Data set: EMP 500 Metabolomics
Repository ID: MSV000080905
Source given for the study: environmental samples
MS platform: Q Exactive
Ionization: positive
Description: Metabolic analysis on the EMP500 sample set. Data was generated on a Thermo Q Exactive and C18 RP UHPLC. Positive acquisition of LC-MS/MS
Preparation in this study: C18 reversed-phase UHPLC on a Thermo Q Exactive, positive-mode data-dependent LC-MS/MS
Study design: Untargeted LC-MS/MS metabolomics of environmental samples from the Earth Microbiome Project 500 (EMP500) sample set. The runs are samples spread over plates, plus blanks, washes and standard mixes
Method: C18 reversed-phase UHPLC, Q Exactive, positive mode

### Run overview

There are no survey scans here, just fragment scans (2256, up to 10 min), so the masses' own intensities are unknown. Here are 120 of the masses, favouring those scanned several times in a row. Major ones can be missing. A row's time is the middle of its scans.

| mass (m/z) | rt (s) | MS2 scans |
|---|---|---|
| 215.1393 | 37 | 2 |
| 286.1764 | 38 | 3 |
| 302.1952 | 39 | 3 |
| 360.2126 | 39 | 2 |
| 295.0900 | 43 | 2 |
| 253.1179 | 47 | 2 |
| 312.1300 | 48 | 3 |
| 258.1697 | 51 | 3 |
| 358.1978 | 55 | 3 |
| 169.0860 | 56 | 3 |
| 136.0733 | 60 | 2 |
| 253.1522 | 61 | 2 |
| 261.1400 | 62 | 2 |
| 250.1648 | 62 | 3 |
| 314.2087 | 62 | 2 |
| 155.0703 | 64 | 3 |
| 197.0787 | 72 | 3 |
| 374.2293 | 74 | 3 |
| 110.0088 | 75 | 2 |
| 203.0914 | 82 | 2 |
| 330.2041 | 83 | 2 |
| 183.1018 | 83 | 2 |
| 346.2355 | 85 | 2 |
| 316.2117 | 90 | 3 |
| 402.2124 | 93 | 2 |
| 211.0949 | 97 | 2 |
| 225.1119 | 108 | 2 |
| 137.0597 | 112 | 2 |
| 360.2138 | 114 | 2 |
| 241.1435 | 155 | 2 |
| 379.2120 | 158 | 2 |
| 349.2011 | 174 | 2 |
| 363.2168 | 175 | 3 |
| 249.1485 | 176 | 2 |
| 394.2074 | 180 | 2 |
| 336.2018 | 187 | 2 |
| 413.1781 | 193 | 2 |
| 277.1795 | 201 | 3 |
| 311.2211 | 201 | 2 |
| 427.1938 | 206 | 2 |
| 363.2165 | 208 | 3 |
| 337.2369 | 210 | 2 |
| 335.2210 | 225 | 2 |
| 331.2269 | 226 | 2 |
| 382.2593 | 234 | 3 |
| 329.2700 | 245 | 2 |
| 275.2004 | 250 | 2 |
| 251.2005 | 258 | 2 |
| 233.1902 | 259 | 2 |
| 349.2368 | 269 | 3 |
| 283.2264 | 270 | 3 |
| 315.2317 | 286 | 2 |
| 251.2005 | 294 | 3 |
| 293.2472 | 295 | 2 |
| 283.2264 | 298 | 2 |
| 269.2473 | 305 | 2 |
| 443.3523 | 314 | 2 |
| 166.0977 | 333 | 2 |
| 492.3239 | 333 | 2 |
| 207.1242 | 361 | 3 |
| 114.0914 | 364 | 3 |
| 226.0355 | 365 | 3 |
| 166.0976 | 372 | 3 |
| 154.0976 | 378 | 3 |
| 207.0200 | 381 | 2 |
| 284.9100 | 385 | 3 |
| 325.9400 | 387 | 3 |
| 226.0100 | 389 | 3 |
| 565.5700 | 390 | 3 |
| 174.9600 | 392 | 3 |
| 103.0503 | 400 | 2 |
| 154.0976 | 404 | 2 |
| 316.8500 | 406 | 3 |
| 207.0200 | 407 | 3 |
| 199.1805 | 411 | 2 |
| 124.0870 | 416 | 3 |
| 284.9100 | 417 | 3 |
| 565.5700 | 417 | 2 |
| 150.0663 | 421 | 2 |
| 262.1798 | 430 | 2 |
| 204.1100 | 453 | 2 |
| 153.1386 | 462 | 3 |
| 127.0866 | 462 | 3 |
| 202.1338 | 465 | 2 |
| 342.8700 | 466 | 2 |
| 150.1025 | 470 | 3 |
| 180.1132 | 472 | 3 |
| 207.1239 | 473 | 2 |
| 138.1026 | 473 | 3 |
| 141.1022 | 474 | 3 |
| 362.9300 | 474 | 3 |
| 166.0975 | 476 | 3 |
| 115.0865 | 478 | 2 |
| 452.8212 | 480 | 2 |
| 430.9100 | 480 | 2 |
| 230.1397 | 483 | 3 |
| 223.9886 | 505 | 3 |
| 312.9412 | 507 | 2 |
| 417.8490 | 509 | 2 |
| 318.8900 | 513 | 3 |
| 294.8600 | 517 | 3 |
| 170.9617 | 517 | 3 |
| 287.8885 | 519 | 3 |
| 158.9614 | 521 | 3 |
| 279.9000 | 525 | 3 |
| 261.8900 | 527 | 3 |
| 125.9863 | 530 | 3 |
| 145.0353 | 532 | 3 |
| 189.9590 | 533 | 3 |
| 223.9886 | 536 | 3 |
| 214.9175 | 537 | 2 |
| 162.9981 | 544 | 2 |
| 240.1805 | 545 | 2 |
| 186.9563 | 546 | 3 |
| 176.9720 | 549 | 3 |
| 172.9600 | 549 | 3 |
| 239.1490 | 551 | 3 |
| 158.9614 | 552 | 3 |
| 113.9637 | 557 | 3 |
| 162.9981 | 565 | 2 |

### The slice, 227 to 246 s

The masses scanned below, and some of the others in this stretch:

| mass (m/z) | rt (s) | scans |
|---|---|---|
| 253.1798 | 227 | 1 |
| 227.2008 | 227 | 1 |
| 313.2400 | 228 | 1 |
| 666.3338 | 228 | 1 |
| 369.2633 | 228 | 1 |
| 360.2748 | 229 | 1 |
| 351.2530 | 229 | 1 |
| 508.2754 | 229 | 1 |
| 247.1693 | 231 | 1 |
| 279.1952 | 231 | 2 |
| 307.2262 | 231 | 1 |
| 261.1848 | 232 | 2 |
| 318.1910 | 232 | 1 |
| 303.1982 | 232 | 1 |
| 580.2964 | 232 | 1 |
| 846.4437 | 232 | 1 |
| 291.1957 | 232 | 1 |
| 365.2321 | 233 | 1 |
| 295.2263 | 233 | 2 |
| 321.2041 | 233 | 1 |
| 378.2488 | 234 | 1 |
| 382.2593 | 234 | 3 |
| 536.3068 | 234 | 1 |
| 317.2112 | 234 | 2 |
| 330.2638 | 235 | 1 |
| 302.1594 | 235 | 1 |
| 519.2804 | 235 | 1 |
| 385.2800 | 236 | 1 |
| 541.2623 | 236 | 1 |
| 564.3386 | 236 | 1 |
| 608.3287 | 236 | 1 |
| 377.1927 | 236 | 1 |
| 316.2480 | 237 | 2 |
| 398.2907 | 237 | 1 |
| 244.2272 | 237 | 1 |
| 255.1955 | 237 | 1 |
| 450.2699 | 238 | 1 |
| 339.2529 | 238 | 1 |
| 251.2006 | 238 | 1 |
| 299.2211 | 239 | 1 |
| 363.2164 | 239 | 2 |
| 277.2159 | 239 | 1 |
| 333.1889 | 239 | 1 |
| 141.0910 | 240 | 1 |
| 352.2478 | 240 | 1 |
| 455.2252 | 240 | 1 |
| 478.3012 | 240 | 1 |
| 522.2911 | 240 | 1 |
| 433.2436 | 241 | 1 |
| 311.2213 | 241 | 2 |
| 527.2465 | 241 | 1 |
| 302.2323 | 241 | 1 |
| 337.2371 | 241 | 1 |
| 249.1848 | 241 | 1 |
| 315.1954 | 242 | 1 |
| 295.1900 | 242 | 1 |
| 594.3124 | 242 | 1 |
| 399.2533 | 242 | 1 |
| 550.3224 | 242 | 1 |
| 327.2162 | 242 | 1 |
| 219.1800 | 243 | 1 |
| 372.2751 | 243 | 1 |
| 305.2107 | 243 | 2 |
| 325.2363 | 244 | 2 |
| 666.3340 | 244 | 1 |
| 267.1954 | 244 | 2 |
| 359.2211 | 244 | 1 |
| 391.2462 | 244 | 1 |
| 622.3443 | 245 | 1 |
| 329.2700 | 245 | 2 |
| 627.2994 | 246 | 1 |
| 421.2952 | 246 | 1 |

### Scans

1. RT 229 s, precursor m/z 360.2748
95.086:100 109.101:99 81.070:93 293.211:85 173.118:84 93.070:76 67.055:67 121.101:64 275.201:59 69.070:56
A weak lead: FA 18:2;O3 methyl ester, C19H34O5, [M+NH4]+. (p = 0.51).
Peaks:
m/z 67.055 C5H7+
m/z 69.070 C5H9+
m/z 81.070 C6H9+
m/z 93.070 C7H9+
m/z 95.086 C7H11+
m/z 109.101 C8H13+
m/z 121.101 C9H13+
m/z 173.118 C9H17O3+
m/z 275.201 C18H27O2+
m/z 293.211 C18H29O3+

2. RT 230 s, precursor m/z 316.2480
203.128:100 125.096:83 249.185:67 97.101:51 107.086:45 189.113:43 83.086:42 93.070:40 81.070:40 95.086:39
C17H34NO4+; most likely C17H30O4 as [M+NH4]+. No structure assigned. (p = 0.95).
Peaks:
m/z 81.070 C6H9+
m/z 83.086 C6H11+
m/z 93.070 C7H9+
m/z 95.086 C7H11+
m/z 97.101 C7H13+
m/z 107.086 C8H11+
m/z 125.096 C8H13O+
m/z 189.113 C9H17O4+
m/z 203.128 C10H19O4+
m/z 249.185 C16H25O2+

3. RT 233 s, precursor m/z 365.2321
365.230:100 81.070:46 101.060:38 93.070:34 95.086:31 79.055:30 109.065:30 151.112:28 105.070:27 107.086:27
Appears at about the same time as scan 1, and the two masses fit one molecule, C19H34O5, as [M+NH4]+ there and [M+Na]+ here. Going by this scan only: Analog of 5-[5-(acetyloxymethyl)-1,2,4a-trimethyl-7-oxo-3,4,8,8a-tetrahydro-2H-naphthalen-1-yl]-3-methylpentanoic acid (CC(=O)OCC1=CC(=O)CC2C1(C)CCC(C)C2(C)CCC(C)CC(=O)O); mass difference -14.0157, -CH2. Formula C21H32O5, [M+H]+. The formula is firmer than the structure.
Peaks:
m/z 79.055 C6H7+
m/z 81.070 C6H9+
m/z 93.070 C7H9+
m/z 95.086 C7H11+
m/z 105.070 C8H9+
m/z 107.086 C8H11+
m/z 109.065 C7H9O+
m/z 365.230 precursor

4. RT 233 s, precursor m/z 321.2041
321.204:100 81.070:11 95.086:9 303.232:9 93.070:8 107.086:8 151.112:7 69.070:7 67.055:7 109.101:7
Comes out with scan 2, and together they fit one molecule, C17H30O4, as [M+NH4]+ there and [M+Na]+ here. That would make the ion C17H30NaO4+.
Peaks:
m/z 67.055 C5H7+
m/z 69.070 C5H9+
m/z 81.070 C6H9+
m/z 93.070 C7H9+
m/z 95.086 C7H11+
m/z 107.086 C8H11+
m/z 109.101 C8H13+
m/z 151.112 C10H15O+
m/z 321.204 precursor

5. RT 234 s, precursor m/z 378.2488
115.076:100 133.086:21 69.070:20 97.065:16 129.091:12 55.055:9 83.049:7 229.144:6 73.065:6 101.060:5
C18H36NO7+; most likely C18H32O7 as [M+NH4]+. No structure assigned. (p = 0.98).
Peaks:
m/z 55.055 C4H7+
m/z 69.070 C5H9+
m/z 73.065 C4H9O+
m/z 83.049 C5H7O+
m/z 97.065 C6H9O+
m/z 101.060 C5H9O2+
m/z 115.076 C6H11O2+
m/z 129.091 C7H13O2+
m/z 133.086 C6H13O3+
m/z 229.144 C12H21O4+

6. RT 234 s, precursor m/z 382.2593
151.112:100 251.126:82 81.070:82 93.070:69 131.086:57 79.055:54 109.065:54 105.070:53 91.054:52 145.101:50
C21H36NO5+; most likely C21H32O5 as [M+NH4]+. No structure assigned. (p = 0.95).
Peaks:
m/z 79.055 C6H7+
m/z 81.070 C6H9+
m/z 91.054 C7H7+
m/z 93.070 C7H9+
m/z 105.070 C8H9+
m/z 109.065 C7H9O+
m/z 131.086 C10H11+
m/z 145.101 C11H13+
m/z 151.112 C10H15O+

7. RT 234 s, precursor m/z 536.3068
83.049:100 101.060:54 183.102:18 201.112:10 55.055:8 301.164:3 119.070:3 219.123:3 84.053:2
C25H46NO11+; most likely C25H42O11 as [M+NH4]+. No structure assigned. (p = 0.94).
Peaks:
m/z 55.055 C4H7+
m/z 83.049 C5H7O+
m/z 101.060 C5H9O2+
m/z 183.102 C10H15O3+
m/z 201.112 C10H17O4+

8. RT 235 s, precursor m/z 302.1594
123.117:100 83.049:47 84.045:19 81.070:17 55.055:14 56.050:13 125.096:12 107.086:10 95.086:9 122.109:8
Ion formula C14H24NO6+; adduct and structure open. (p = 0.96).
Peaks:
m/z 55.055 C4H7+
m/z 56.050 C3H6N+
m/z 81.070 C6H9+
m/z 83.049 C5H7O+
m/z 84.045 C4H6NO+
m/z 95.086 C7H11+
m/z 107.086 C8H11+
m/z 123.117 C9H15+
m/z 125.096 C8H13O+

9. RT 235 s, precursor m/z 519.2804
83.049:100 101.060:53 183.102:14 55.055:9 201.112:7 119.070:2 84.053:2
Appears at about the same time as scan 7, and together they fit one molecule, C25H42O11, as [M+NH4]+ there and [M+H]+ here. The ion is then C25H43O11+.
Peaks:
m/z 55.055 C4H7+
m/z 83.049 C5H7O+
m/z 101.060 C5H9O2+
m/z 183.102 C10H15O3+
m/z 201.112 C10H17O4+

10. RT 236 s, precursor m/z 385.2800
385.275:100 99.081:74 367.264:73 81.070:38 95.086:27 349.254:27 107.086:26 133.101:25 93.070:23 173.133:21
By mass alone: 173.133 C13H17+, 133.101 C10H13+, 107.086 C8H11+, 95.086 C7H11+, 93.070 C7H9+, 81.070 C6H9+. No formula scored well. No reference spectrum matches.

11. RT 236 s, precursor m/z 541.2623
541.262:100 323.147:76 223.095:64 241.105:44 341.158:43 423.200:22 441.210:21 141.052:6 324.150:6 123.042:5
Comes out with scan 7, and the two masses fit one molecule, C25H42O11, as [M+NH4]+ there and [M+Na]+ here. So this ion is probably C25H42NaO11+.
Peaks:
m/z 123.042 C5H8NaO2+
m/z 141.052 C5H10NaO3+
m/z 223.095 C10H16NaO4+
m/z 241.105 C10H18NaO5+
m/z 323.147 C15H24NaO6+
m/z 541.262 precursor

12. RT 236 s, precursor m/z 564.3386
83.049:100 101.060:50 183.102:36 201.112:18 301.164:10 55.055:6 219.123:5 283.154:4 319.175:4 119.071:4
By mass alone: 55.055 C4H7+. Formula candidates: C27H50NO11+, score 0.47. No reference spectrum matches.

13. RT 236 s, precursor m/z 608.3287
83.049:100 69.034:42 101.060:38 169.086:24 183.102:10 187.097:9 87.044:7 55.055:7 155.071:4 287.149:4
C28H50NO13+; most likely C28H46O13 as [M+NH4]+. No structure assigned. (p = 0.98). Likely class: Carboxylic acids and derivatives.
Peaks:
m/z 55.055 C4H7+
m/z 69.034 C4H5O+
m/z 83.049 C5H7O+
m/z 87.044 C4H7O2+
m/z 101.060 C5H9O2+
m/z 155.071 C8H11O3+
m/z 169.086 C9H13O3+
m/z 183.102 C10H15O3+
m/z 187.097 C9H15O4+
m/z 287.149 C14H23O6+

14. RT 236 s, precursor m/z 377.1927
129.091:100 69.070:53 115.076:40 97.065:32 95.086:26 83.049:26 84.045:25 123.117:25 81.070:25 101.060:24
Ion formula probably C19H30NaO6+. (p = 0.83).
Peaks:
m/z 69.070 C5H9+
m/z 81.070 C6H9+
m/z 83.049 C5H7O+
m/z 95.086 C7H11+
m/z 97.065 C6H9O+
m/z 101.060 C5H9O2+
m/z 115.076 C6H11O2+
m/z 123.117 C9H15+
m/z 129.091 C7H13O2+

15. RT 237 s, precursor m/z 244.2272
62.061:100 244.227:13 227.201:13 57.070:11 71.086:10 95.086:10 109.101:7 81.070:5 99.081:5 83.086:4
Putatively N-lauroylethanolamine (C14H29NO2, [M+H]+): CCCCCCCCCCCC(=O)NCCO Chain isomers are possible. Belongs to Organic nitrogen compounds / Organonitrogen compounds.
Peaks:
m/z 57.070 C4H9+
m/z 62.061 C2H8NO+
m/z 71.086 C5H11+
m/z 81.070 C6H9+
m/z 83.086 C6H11+
m/z 95.086 C7H11+
m/z 109.101 C8H13+
m/z 227.201 C14H27O2+ loss of NH3
m/z 244.227 precursor

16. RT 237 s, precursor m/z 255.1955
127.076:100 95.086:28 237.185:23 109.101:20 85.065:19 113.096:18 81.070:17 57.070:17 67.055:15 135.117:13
Ion formula C15H27O3+; adduct and structure open. (p = 1.00).
Peaks:
m/z 57.070 C4H9+
m/z 67.055 C5H7+
m/z 81.070 C6H9+
m/z 85.065 C5H9O+
m/z 95.086 C7H11+
m/z 109.101 C8H13+
m/z 113.096 C7H13O+
m/z 127.076 C7H11O2+
m/z 135.117 C10H15+
m/z 237.185 C15H25O2+ loss of H2O

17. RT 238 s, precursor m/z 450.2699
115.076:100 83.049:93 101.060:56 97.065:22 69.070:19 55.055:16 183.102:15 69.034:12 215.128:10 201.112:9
C21H40NO9+; most likely C21H36O9 as [M+NH4]+. No structure assigned. (p = 0.99).
Peaks:
m/z 55.055 C4H7+
m/z 69.034 C4H5O+
m/z 69.070 C5H9+
m/z 83.049 C5H7O+
m/z 97.065 C6H9O+
m/z 101.060 C5H9O2+
m/z 115.076 C6H11O2+
m/z 183.102 C10H15O3+
m/z 201.112 C10H17O4+
m/z 215.128 C11H19O4+

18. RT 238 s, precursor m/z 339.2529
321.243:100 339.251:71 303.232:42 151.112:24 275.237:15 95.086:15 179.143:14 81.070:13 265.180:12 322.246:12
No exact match. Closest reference: FA 18:2;O ([M+H]+ 297.2424), shifted by +42.0106 (+C2H2O). Formula C20H34O4, [M+H]+. Treat the relationship as a lead only.
Peaks:
m/z 81.070 C6H9+
m/z 95.086 C7H11+
m/z 151.112 C10H15O+
m/z 179.143 C12H19O+
m/z 265.180 C16H25O3+ loss of C4H10O
m/z 275.237 C19H31O+ loss of CH2O2 + H2O
m/z 303.232 C20H31O2+ loss of 2 H2O
m/z 321.243 C20H33O3+ loss of H2O
m/z 339.251 precursor

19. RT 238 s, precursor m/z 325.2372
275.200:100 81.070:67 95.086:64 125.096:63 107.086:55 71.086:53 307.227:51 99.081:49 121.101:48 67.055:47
Ion formula C19H33O4+; adduct and structure open. (p = 1.00).
Peaks:
m/z 67.055 C5H7+
m/z 71.086 C5H11+
m/z 81.070 C6H9+
m/z 95.086 C7H11+
m/z 99.081 C6H11O+
m/z 107.086 C8H11+
m/z 121.101 C9H13+
m/z 125.096 C8H13O+
m/z 275.200 C18H27O2+
m/z 307.227 C19H31O3+ loss of H2O

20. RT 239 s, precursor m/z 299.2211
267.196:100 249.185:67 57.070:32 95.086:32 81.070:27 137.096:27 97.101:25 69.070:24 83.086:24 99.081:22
Elutes with scan 2, and the two masses fit one molecule, C17H30O4, as [M+NH4]+ there and [M+H]+ here. So this ion is probably C17H31O4+.
Peaks:
m/z 57.070 C4H9+
m/z 69.070 C5H9+
m/z 81.070 C6H9+
m/z 83.086 C6H11+
m/z 95.086 C7H11+
m/z 97.101 C7H13+
m/z 99.081 C6H11O+
m/z 137.096 C9H13O+
m/z 249.185 C16H25O2+
m/z 267.196 C16H27O3+ loss of CH4O

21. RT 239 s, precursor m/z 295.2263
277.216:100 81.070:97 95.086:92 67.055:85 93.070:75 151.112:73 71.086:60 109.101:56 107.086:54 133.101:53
Ion formula C18H31O3+; adduct and structure open. (p = 1.00).
Peaks:
m/z 67.055 C5H7+
m/z 71.086 C5H11+
m/z 81.070 C6H9+
m/z 93.070 C7H9+
m/z 95.086 C7H11+
m/z 107.086 C8H11+
m/z 109.101 C8H13+
m/z 133.101 C10H13+
m/z 151.112 C10H15O+
m/z 277.216 C18H29O2+ loss of H2O

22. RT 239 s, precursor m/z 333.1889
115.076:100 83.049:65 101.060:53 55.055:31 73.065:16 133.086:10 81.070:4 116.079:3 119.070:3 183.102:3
C16H29O7+; most likely C16H28O7 as [M+H]+. No structure assigned. (p = 0.98).
Peaks:
m/z 55.055 C4H7+
m/z 73.065 C4H9O+
m/z 83.049 C5H7O+
m/z 101.060 C5H9O2+
m/z 115.076 C6H11O2+
m/z 133.086 C6H13O3+

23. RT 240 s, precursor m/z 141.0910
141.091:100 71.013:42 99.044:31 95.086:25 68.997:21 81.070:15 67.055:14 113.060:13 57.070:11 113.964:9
C8H13O2+; most likely C8H12O2 as [M+H]+. No structure assigned. (p = 0.93).
Peaks:
m/z 57.070 C4H9+ loss of C4H4O2
m/z 67.055 C5H7+ loss of C3H6O2
m/z 68.997 C3HO2+ loss of C5H12
m/z 71.013 C3H3O2+ loss of C5H10
m/z 81.070 C6H9+ loss of C2H4O2
m/z 95.086 C7H11+ loss of CH2O2
m/z 99.044 C5H7O2+ loss of C3H6
m/z 113.060 C6H9O2+ loss of C2H4
m/z 141.091 precursor
Ranked candidates for C8H12O2 [M+H]+:
2,2-diethylcyclobutane-1,3-dione, CCC1(CC)C(=O)CC1=O: 0.09
oct-1-ene-1,3-dione, CCCCCC(=O)C=C=O: 0.03
other: 0.88

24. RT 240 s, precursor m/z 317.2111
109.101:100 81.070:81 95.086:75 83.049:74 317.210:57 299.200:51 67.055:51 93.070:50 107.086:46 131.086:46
Ion formula C18H30NaO3+; adduct and structure open. Another ion of the same compound would help confirm this. (p = 0.94).
Peaks:
m/z 67.055 C5H7+
m/z 81.070 C6H9+
m/z 83.049 C5H7O+
m/z 93.070 C7H9+
m/z 95.086 C7H11+
m/z 107.086 C8H11+
m/z 109.101 C8H13+
m/z 131.086 C10H11+
m/z 299.200 C18H28NaO2+ loss of H2O
m/z 317.210 precursor

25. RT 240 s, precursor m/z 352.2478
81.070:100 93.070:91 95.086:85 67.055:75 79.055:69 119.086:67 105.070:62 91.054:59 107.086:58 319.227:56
[M+NH4]+ of C20H30O4. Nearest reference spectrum 7-hydroxy-1,4a-dimethyl-9-oxo-7-propan-2-yl-2,3,4,4b,5,6,10,10a-octahydrophenanthrene-1-carboxylic acid, CC12CCCC(C)(C(=O)O)C1CC(=O)C1=CC(O)(C(C)C)CCC12; the fit is partial, so an isomer is as likely.
Peaks:
m/z 67.055 C5H7+
m/z 79.055 C6H7+
m/z 81.070 C6H9+
m/z 91.054 C7H7+
m/z 93.070 C7H9+
m/z 95.086 C7H11+
m/z 105.070 C8H9+
m/z 107.086 C8H11+
m/z 119.086 C9H11+

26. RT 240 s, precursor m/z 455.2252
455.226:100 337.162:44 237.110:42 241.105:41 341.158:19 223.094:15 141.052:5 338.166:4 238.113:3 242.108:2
Elutes with scan 17, and together they fit one molecule, C21H36O9, as [M+NH4]+ there and [M+Na]+ here. So this ion is probably C21H36NaO9+.
Peaks:
m/z 141.052 C5H10NaO3+
m/z 223.094 C10H16NaO4+
m/z 237.110 C11H18NaO4+
m/z 241.105 C10H18NaO5+
m/z 337.162 C16H26NaO6+
m/z 455.226 precursor

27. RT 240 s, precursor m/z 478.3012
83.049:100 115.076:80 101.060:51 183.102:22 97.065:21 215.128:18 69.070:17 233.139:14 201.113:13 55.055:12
C23H44NO9+; most likely C23H40O9 as [M+NH4]+. No structure assigned. (p = 0.98). Likely class: Carboxylic acids and derivatives.
Peaks:
m/z 55.055 C4H7+
m/z 69.070 C5H9+
m/z 83.049 C5H7O+
m/z 97.065 C6H9O+
m/z 101.060 C5H9O2+
m/z 115.076 C6H11O2+
m/z 183.102 C10H15O3+
m/z 201.113 C10H17O4+
m/z 215.128 C11H19O4+
m/z 233.139 C11H21O5+

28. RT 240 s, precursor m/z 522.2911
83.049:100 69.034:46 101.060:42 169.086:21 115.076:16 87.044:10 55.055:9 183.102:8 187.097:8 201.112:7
C24H44NO11+; most likely C24H40O11 as [M+NH4]+. No structure assigned. (p = 0.99). Likely class: Carboxylic acids and derivatives.
Peaks:
m/z 55.055 C4H7+
m/z 69.034 C4H5O+
m/z 83.049 C5H7O+
m/z 87.044 C4H7O2+
m/z 101.060 C5H9O2+
m/z 115.076 C6H11O2+
m/z 169.086 C9H13O3+
m/z 183.102 C10H15O3+
m/z 187.097 C9H15O4+
m/z 201.112 C10H17O4+

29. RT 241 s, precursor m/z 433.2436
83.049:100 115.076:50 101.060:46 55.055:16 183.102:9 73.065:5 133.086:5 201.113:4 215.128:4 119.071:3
Elutes with scan 17, and together they fit one molecule, C21H36O9, as [M+NH4]+ there and [M+H]+ here. That would make the ion C21H37O9+.
Peaks:
m/z 55.055 C4H7+
m/z 73.065 C4H9O+
m/z 83.049 C5H7O+
m/z 101.060 C5H9O2+
m/z 115.076 C6H11O2+
m/z 133.086 C6H13O3+
m/z 183.102 C10H15O3+

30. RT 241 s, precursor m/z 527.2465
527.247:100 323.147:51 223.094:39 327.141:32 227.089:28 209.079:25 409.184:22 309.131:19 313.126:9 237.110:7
Appears at about the same time as scan 28, and together they fit one molecule, C24H40O11, as [M+NH4]+ there and [M+Na]+ here. So this ion is probably C24H40NaO11+.
Peaks:
m/z 209.079 C9H14NaO4+
m/z 223.094 C10H16NaO4+
m/z 227.089 C9H16NaO5+
m/z 237.110 C11H18NaO4+
m/z 309.131 C14H22NaO6+
m/z 313.126 C13H22NaO7+
m/z 323.147 C15H24NaO6+
m/z 327.141 C14H24NaO7+
m/z 527.247 precursor

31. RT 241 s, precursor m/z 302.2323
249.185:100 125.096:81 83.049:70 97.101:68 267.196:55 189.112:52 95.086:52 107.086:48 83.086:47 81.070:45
C16H32NO4+; most likely C16H28O4 as [M+NH4]+. No structure assigned. (p = 0.90).
Peaks:
m/z 81.070 C6H9+
m/z 83.049 C5H7O+
m/z 83.086 C6H11+
m/z 95.086 C7H11+
m/z 97.101 C7H13+
m/z 107.086 C8H11+
m/z 125.096 C8H13O+
m/z 189.112 C9H17O4+
m/z 249.185 C16H25O2+ loss of 2 H2O + NH3
m/z 267.196 C16H27O3+ loss of H2O + NH3

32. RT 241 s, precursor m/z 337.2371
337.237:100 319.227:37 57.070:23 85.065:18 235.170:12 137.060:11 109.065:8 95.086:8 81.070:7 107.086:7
C20H33O4+; most likely C20H32O4 as [M+H]+. No structure assigned. (p = 0.75).
Peaks:
m/z 57.070 C4H9+
m/z 81.070 C6H9+
m/z 85.065 C5H9O+
m/z 95.086 C7H11+
m/z 107.086 C8H11+
m/z 109.065 C7H9O+
m/z 137.060 C8H9O2+
m/z 235.170 C15H23O2+
m/z 319.227 C20H31O3+ loss of H2O
m/z 337.237 precursor

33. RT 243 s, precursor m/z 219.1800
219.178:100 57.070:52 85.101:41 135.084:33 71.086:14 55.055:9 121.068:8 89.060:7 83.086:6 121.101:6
By mass alone: 71.086 C5H11+, 57.070 C4H9+. No formula scored well. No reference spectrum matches.

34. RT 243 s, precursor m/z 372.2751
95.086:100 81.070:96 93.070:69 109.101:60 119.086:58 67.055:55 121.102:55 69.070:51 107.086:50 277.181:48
Ion formula probably C20H38NO5+. (p = 0.79).
Peaks:
m/z 67.055 C5H7+
m/z 69.070 C5H9+
m/z 81.070 C6H9+
m/z 93.070 C7H9+
m/z 95.086 C7H11+
m/z 107.086 C8H11+
m/z 109.101 C8H13+
m/z 119.086 C9H11+
m/z 121.102 C9H13+
m/z 277.181 C17H25O3+

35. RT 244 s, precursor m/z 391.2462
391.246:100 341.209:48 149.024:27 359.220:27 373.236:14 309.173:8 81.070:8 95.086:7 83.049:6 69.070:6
C21H36NaO5+; most likely C21H36O5 as [M+Na]+. No structure assigned. (p = 0.81).
Peaks:
m/z 69.070 C5H9+
m/z 81.070 C6H9+
m/z 83.049 C5H7O+
m/z 95.086 C7H11+
m/z 149.024 C8H5O3+
m/z 359.220 C20H32NaO4+ loss of CH4O
m/z 373.236 C21H34NaO4+ loss of H2O
m/z 391.246 precursor

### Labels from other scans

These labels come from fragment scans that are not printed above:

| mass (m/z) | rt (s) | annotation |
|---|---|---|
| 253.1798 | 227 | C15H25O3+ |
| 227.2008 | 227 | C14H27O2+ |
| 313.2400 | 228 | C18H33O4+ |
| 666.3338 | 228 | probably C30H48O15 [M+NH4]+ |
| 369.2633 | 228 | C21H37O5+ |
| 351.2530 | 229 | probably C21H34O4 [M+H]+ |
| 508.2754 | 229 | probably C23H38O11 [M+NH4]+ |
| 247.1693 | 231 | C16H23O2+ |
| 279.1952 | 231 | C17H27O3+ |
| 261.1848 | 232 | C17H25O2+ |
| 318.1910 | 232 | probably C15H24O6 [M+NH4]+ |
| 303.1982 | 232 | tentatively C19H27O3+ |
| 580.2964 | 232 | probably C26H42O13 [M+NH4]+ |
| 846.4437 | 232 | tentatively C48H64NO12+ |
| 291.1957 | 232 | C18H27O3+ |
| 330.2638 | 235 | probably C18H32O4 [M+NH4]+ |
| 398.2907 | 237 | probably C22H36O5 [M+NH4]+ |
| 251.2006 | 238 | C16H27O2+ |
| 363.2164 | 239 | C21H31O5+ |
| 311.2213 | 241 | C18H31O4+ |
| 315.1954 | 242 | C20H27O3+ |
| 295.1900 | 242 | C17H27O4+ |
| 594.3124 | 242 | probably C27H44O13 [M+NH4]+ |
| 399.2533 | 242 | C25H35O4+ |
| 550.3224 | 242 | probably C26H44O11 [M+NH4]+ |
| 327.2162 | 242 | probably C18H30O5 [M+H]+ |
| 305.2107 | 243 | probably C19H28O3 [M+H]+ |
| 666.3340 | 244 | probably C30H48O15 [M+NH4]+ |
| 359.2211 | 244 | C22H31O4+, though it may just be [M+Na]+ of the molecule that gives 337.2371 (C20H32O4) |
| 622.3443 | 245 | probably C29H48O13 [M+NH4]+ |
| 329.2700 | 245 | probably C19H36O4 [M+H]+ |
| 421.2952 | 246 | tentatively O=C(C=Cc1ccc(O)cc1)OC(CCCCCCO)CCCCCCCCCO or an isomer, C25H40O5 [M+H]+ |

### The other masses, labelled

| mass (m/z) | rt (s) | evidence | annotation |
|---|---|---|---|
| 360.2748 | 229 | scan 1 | tentatively FA 18:2;O3 methyl ester, C19H34O5 [M+NH4]+ |
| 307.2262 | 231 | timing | probably [M+H-2H2O]+ of the molecule that gives 360.2748 (tentatively FA 18:2;O3 methyl ester) |
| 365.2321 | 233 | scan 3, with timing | probably C21H32O5 [M+H]+, though it may just be [M+Na]+ of the molecule that gives 360.2748 (tentatively FA 18:2;O3 methyl ester) |
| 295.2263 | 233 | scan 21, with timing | probably [M+H-H2O]+ of the molecule that gives 330.2638 (C18H32O4) |
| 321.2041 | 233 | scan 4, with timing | probably [M+Na]+ of the molecule that gives 316.2480 (C17H30O4) |
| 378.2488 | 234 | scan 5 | probably C18H32O7 [M+NH4]+ |
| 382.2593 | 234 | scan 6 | probably C21H32O5 [M+NH4]+ |
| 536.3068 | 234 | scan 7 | probably C25H42O11 [M+NH4]+ |
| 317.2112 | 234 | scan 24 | probably C18H30NaO3+ |
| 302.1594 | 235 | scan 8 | C14H24NO6+ |
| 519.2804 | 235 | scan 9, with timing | probably [M+H]+ of the molecule that gives 536.3068 (C25H42O11) |
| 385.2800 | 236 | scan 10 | not assigned |
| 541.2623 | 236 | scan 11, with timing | probably [M+Na]+ of the molecule that gives 536.3068 (C25H42O11) |
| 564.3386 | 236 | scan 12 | not assigned |
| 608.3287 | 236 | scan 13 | probably C28H46O13 [M+NH4]+ |
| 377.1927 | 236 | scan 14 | tentatively C19H30NaO6+ |
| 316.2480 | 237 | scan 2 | probably C17H30O4 [M+NH4]+ |
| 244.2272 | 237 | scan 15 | putatively N-lauroylethanolamine or an isomer, C14H29NO2 [M+H]+ |
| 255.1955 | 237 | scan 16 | C15H27O3+ |
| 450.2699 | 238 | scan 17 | probably C21H36O9 [M+NH4]+ |
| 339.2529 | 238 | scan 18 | probably C20H34O4 [M+H]+ |
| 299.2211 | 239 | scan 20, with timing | probably [M+H]+ of the molecule that gives 316.2480 (C17H30O4) |
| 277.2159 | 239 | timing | probably [M+H-2H2O]+ of the molecule that gives 330.2638 (C18H32O4) |
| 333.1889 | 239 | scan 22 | probably C16H28O7 [M+H]+ |
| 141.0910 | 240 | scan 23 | probably C8H12O2 [M+H]+ |
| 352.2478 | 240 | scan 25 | tentatively 7-hydroxy-1,4a-dimethyl-9-oxo-7-propan-2-yl-2,3,4,4b,5,6,10,10a-octahydrophenanthrene-1-carboxylic acid or an isomer, C20H30O4 [M+NH4]+ |
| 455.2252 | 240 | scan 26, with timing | probably [M+Na]+ of the molecule that gives 450.2699 (C21H36O9) |
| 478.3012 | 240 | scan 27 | probably C23H40O9 [M+NH4]+ |
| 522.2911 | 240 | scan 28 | probably C24H40O11 [M+NH4]+ |
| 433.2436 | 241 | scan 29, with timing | probably [M+H]+ of the molecule that gives 450.2699 (C21H36O9) |
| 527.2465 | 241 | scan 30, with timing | probably [M+Na]+ of the molecule that gives 522.2911 (C24H40O11) |
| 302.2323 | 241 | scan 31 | probably C16H28O4 [M+NH4]+ |
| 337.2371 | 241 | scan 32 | probably C20H32O4 [M+H]+ |
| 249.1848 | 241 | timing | probably [M+H-2H2O]+ of the molecule that gives 302.2323 (C16H28O4) |
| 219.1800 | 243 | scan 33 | not assigned |
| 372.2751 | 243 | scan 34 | tentatively C20H38NO5+ |
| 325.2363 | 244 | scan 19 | C19H33O4+ |
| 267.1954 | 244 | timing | probably [M+H-H2O]+ of the molecule that gives 302.2323 (C16H28O4) |
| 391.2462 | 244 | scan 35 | probably C21H36O5 [M+Na]+ |
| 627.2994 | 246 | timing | probably [M+Na]+ of the molecule that gives 622.3443 (C29H48O13) |

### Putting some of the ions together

- At 229 s, 2 masses probably come from one molecule, tentatively FA 18:2;O3 methyl ester (C19H34O5): 360.2748 [M+NH4]+ and 307.2262 [M+H-2H2O]+.
- At 234 s, 3 masses probably come from one molecule, C25H42O11: 536.3068 [M+NH4]+, 519.2804 [M+H]+ and 541.2623 [M+Na]+.
- At 235 s, 3 masses probably come from one molecule, C18H32O4: 330.2638 [M+NH4]+, 295.2263 [M+H-H2O]+ and 277.2159 [M+H-2H2O]+.
- At 237 s, 3 masses probably come from one molecule, C17H30O4: 316.2480 [M+NH4]+, 299.2211 [M+H]+ and 321.2041 [M+Na]+.
- At 238 s, 3 masses probably come from one molecule, C21H36O9: 450.2699 [M+NH4]+, 433.2436 [M+H]+ and 455.2252 [M+Na]+.
- At 240 s, 2 masses probably come from one molecule, C24H40O11: 522.2911 [M+NH4]+ and 527.2465 [M+Na]+.
- At 241 s, 3 masses probably come from one molecule, C16H28O4: 302.2323 [M+NH4]+, 267.1954 [M+H-H2O]+ and 249.1848 [M+H-2H2O]+.
- At 245 s, 2 masses probably come from one molecule, C29H48O13: 622.3443 [M+NH4]+ and 627.2994 [M+Na]+.